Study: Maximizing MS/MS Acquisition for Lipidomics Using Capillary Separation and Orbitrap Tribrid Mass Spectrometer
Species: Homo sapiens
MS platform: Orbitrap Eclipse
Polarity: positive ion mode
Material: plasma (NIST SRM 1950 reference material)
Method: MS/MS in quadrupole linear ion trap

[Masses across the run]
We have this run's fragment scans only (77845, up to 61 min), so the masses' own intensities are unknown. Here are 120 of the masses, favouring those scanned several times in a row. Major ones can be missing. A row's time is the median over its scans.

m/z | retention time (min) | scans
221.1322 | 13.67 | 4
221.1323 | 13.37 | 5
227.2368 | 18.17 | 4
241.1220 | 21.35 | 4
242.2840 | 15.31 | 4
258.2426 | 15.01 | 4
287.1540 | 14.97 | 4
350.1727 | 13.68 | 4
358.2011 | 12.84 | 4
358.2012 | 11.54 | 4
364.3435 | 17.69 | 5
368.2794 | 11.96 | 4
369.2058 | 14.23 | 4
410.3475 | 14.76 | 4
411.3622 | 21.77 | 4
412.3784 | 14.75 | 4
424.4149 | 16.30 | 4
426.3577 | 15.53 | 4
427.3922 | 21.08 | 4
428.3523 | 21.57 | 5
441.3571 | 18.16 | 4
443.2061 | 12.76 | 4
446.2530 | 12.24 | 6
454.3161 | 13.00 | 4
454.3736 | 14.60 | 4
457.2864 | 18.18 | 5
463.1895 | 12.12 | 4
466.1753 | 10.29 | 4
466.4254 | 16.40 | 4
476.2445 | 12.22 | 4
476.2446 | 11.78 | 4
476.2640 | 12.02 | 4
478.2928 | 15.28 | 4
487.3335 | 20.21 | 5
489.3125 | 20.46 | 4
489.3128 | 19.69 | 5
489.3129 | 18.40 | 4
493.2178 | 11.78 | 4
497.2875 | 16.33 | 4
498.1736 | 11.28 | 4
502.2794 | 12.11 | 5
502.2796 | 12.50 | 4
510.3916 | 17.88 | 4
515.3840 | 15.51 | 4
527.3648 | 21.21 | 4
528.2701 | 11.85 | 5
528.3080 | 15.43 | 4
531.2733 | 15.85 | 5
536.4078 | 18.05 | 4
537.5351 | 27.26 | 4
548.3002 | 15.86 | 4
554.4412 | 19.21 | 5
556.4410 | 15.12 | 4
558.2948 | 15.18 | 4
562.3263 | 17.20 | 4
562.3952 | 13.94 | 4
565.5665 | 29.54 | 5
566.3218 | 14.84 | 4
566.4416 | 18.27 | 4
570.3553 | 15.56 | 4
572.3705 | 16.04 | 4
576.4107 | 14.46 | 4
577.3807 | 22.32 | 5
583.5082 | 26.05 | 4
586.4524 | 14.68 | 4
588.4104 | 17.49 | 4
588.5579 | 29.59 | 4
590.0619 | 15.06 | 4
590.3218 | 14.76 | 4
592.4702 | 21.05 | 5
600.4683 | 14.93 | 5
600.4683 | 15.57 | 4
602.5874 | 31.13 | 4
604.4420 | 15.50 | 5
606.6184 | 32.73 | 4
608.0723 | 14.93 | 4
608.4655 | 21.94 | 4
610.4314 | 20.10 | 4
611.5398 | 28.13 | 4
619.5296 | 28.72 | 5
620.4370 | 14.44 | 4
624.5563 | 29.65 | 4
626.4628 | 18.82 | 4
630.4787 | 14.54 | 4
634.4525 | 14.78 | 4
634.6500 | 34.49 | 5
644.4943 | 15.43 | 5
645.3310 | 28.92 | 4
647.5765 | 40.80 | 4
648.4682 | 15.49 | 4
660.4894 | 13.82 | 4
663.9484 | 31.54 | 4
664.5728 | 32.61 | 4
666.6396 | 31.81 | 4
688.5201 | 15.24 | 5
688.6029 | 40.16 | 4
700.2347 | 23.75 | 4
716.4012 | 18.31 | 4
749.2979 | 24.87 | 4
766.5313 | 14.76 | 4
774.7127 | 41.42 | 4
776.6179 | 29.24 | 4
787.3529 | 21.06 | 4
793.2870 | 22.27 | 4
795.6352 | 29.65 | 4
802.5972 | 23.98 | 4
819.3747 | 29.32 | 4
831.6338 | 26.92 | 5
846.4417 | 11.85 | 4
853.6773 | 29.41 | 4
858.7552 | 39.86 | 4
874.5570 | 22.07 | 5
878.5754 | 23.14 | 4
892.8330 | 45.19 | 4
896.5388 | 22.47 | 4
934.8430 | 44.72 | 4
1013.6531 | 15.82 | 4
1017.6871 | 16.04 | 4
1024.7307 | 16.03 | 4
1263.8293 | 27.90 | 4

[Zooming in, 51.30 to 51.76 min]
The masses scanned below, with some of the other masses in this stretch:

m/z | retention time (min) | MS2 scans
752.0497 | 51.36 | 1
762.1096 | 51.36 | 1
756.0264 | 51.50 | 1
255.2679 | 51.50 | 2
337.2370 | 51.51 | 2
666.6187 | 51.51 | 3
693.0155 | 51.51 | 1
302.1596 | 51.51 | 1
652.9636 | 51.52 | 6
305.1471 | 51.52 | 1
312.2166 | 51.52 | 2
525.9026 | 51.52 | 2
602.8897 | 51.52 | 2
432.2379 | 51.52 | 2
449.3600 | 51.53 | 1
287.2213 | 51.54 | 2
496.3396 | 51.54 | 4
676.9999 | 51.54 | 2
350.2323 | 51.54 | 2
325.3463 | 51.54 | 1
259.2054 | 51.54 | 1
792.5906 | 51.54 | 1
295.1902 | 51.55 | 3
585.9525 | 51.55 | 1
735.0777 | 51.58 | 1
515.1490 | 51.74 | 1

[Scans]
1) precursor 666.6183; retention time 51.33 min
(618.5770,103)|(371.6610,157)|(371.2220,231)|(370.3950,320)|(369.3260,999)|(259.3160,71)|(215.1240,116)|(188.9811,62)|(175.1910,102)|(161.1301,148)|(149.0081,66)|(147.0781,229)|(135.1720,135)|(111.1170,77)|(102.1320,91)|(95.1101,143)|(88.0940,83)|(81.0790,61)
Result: The ion is C45H80NO2+. A better scan would help confirm this. Some main peaks are unassigned, so the spectrum may be mixed.

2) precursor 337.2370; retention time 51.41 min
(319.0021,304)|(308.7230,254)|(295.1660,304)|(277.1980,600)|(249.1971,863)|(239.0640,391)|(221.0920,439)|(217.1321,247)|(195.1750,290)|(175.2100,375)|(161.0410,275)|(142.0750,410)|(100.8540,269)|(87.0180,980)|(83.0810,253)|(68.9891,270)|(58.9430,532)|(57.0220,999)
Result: Ion formula probably C20H33O4+. Some main peaks are unassigned, so the spectrum may be mixed.

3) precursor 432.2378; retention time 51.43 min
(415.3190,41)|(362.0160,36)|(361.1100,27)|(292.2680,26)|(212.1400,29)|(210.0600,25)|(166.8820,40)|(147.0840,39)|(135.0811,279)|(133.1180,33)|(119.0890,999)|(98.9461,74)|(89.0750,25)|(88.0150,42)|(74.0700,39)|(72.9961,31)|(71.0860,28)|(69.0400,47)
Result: Ion formula probably C24H34NO6+. Some main peaks are unassigned, so the spectrum may be mixed.

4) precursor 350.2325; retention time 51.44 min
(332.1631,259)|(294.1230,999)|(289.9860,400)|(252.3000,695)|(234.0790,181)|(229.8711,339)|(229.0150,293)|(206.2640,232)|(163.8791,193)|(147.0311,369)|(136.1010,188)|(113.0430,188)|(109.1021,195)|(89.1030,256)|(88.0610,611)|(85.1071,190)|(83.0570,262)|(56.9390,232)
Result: Ion formula probably C20H32NO4+.

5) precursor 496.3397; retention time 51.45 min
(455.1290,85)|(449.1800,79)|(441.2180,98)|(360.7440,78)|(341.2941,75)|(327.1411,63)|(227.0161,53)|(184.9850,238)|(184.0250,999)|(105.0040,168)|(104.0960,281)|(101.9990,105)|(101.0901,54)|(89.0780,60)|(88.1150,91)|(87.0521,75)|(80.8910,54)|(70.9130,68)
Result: Ion formula probably C24H51NO7P+. A better scan would help confirm this.

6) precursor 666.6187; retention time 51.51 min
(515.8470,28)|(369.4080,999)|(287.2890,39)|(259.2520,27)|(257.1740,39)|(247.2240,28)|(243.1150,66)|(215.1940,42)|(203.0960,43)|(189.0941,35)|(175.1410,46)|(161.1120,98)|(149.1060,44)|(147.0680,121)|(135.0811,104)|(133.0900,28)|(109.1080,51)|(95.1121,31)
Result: Tentatively the lipid CE 18:2 (C45H76O2, [M+NH4]+). A better scan would help confirm this. Confidence 0.52.
Assigned peaks:
  m/z 135.0811 C9H11O+
  m/z 369.4080 C25H53O+

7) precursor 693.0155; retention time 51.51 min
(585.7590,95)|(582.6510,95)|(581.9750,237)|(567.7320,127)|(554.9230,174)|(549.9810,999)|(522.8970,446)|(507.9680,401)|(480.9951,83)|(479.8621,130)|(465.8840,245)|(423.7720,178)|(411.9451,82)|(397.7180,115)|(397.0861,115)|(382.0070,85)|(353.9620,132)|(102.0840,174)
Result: Likely inorganic or metal-containing ion. Confidence 0.65.

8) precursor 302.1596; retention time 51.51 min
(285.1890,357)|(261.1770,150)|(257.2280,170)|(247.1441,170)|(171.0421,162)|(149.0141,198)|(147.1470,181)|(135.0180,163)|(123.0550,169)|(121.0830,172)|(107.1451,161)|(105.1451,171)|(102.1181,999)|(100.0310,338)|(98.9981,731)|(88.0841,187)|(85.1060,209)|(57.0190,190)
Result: Ion formula probably C14H24NO6+. A better scan would help confirm this. Some main peaks are unassigned, so the spectrum may be mixed.

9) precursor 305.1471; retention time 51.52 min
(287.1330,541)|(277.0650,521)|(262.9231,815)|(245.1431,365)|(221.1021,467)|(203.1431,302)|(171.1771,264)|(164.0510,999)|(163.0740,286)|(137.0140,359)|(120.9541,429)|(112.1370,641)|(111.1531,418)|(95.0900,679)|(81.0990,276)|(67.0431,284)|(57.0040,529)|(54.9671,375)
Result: Ion formula probably C14H22N2NaO4+. This ion alone may not settle the call. Some main peaks are unassigned, so the spectrum may be mixed.

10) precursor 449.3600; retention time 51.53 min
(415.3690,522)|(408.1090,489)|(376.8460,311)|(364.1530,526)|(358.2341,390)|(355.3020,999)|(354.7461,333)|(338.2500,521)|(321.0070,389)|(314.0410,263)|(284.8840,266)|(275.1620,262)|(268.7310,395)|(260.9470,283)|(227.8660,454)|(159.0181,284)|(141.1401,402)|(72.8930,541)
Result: The ion is C26H50NaO4+. This ion alone may not settle the call. Some main peaks are unassigned, so the spectrum may be mixed.

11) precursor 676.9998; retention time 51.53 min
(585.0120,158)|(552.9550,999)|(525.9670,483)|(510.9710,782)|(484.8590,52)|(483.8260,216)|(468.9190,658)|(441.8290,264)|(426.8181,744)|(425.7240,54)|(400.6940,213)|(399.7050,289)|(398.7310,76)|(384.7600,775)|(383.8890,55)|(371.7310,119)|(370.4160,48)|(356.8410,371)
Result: Likely inorganic or metal-containing ion. Confidence 0.65.

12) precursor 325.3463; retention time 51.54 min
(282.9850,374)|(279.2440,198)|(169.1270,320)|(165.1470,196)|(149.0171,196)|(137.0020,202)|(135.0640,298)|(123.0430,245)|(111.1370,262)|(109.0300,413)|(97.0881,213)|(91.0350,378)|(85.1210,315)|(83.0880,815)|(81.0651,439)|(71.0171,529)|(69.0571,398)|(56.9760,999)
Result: No confident formula. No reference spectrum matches.

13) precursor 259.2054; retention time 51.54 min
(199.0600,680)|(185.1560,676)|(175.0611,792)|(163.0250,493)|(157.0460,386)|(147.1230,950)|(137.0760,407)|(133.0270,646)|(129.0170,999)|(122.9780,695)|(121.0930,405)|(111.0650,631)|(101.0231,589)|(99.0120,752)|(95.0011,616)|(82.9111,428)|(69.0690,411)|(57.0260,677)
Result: No confident formula. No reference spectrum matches.

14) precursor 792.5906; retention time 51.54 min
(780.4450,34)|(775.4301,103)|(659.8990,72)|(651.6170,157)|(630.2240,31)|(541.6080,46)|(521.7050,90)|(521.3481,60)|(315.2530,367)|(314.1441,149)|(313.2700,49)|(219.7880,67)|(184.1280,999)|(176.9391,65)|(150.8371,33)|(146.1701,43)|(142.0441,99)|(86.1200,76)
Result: Ion formula probably C46H83NO7P+. Some main peaks are unassigned, so the spectrum may be mixed.

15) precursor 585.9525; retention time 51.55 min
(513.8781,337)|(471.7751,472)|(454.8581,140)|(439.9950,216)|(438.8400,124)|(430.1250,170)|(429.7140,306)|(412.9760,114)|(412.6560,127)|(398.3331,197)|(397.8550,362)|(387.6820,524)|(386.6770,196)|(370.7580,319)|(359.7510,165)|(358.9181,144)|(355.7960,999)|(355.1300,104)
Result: Likely inorganic or metal-containing ion. Confidence 0.65.

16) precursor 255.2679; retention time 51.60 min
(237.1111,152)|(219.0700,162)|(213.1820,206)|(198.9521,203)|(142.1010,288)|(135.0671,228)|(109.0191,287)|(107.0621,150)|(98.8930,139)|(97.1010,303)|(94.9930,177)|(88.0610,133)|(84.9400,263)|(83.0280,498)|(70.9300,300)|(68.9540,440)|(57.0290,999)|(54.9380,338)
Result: No confident formula. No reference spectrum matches.

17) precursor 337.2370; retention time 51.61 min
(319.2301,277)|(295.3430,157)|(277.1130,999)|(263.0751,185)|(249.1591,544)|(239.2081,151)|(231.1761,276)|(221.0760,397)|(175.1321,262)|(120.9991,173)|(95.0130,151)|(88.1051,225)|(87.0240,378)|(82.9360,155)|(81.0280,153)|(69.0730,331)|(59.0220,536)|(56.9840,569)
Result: Ion formula probably C20H33O4+. Some main peaks are unassigned, so the spectrum may be mixed.

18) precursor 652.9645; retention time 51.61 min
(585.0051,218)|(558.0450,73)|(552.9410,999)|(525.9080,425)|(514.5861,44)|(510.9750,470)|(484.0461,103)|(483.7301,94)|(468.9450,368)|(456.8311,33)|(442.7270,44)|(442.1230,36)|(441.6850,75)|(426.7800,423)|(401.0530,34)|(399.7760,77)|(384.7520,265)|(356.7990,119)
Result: Likely inorganic or metal-containing ion. Confidence 0.65.

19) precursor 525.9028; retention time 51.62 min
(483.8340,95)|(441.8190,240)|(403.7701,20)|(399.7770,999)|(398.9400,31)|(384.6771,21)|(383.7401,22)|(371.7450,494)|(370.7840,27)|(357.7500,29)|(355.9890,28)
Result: Likely inorganic or metal-containing ion. Confidence 0.65.

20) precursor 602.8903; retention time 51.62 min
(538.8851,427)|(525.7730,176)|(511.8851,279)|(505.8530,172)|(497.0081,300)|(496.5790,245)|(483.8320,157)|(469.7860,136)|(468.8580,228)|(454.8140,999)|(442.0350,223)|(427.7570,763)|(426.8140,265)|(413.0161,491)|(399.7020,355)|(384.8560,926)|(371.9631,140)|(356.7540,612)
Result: Likely inorganic or metal-containing ion. Confidence 0.65.

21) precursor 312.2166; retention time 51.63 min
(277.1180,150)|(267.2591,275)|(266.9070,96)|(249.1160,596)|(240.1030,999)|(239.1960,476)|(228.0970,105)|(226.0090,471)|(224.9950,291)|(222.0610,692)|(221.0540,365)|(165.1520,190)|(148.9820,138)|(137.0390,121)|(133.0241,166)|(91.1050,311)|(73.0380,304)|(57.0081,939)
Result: No confident formula. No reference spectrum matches.

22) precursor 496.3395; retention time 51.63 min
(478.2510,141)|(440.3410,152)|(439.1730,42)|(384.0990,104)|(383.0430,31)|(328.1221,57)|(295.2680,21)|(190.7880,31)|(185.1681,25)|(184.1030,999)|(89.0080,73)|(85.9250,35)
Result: Ion formula probably C24H51NO7P+. A better scan would help confirm this. Some main peaks are unassigned, so the spectrum may be mixed.

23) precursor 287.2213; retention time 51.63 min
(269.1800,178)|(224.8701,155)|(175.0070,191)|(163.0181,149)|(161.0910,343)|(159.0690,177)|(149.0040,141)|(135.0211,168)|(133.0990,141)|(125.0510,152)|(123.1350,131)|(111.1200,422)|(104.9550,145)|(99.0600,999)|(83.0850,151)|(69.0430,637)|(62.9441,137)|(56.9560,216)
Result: No confident formula. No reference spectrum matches.

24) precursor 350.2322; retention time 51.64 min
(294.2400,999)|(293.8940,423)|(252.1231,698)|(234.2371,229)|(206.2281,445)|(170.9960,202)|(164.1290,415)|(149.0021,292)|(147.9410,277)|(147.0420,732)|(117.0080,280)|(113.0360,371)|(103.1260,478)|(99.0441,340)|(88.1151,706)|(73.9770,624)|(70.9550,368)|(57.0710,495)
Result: Ion formula probably C20H32NO4+. Some main peaks are unassigned, so the spectrum may be mixed.

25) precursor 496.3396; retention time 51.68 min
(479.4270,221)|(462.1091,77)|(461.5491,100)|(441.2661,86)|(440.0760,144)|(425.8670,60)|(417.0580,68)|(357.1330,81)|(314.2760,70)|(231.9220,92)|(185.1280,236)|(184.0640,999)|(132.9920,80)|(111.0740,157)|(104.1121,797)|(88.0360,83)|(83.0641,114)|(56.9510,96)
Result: Ion formula probably C24H51NO7P+. Some main peaks are unassigned, so the spectrum may be mixed.

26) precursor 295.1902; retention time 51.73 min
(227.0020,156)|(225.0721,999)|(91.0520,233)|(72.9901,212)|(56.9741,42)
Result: Likely siloxane background ion. A better scan would help confirm this. Confidence 0.93.

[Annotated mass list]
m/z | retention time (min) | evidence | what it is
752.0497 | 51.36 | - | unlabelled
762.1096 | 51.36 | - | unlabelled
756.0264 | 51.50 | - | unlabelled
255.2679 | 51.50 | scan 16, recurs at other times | unlabelled (perhaps background, or a peak's tail)
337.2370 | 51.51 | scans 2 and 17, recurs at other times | tentatively C20H33O4+ (the spectrum may be mixed) (perhaps background, or a peak's tail)
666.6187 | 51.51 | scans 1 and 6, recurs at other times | tentatively CE 18:2, C45H76O2 [M+NH4]+ (perhaps background, or a peak's tail)
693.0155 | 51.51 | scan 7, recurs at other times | probably an inorganic or metal-containing ion (perhaps background, or a peak's tail)
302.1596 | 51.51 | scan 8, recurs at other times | tentatively C14H24NO6+ (the spectrum may be mixed) (perhaps background, or a peak's tail)
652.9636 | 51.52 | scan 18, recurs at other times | probably an inorganic or metal-containing ion (perhaps background, or a peak's tail)
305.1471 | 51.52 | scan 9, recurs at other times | tentatively C14H22N2NaO4+ (the spectrum may be mixed) (perhaps background, or a peak's tail)
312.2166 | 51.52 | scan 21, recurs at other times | unlabelled (perhaps background, or a peak's tail)
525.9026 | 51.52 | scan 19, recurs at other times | probably an inorganic or metal-containing ion (perhaps background, or a peak's tail)
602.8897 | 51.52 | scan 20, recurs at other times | probably an inorganic or metal-containing ion (perhaps background, or a peak's tail)
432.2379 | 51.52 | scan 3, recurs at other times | tentatively C24H34NO6+ (the spectrum may be mixed) (perhaps background, or a peak's tail)
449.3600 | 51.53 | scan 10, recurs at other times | probably C26H50NaO4+ (the spectrum may be mixed) (perhaps background, or a peak's tail)
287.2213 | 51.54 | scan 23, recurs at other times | unlabelled (perhaps background, or a peak's tail)
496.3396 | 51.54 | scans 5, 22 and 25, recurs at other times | tentatively C24H51NO7P+ (perhaps background, or a peak's tail)
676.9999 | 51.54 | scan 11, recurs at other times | probably an inorganic or metal-containing ion (perhaps background, or a peak's tail)
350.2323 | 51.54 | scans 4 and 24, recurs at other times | tentatively C20H32NO4+ (perhaps background, or a peak's tail)
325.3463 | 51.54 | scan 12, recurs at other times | unlabelled (perhaps background, or a peak's tail)
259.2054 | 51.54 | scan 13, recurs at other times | unlabelled (perhaps background, or a peak's tail)
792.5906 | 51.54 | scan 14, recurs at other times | tentatively C46H83NO7P+ (the spectrum may be mixed) (perhaps background, or a peak's tail)
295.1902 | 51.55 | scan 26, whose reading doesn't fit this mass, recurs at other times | unlabelled (perhaps background, or a peak's tail)
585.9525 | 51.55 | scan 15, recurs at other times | probably an inorganic or metal-containing ion (perhaps background, or a peak's tail)
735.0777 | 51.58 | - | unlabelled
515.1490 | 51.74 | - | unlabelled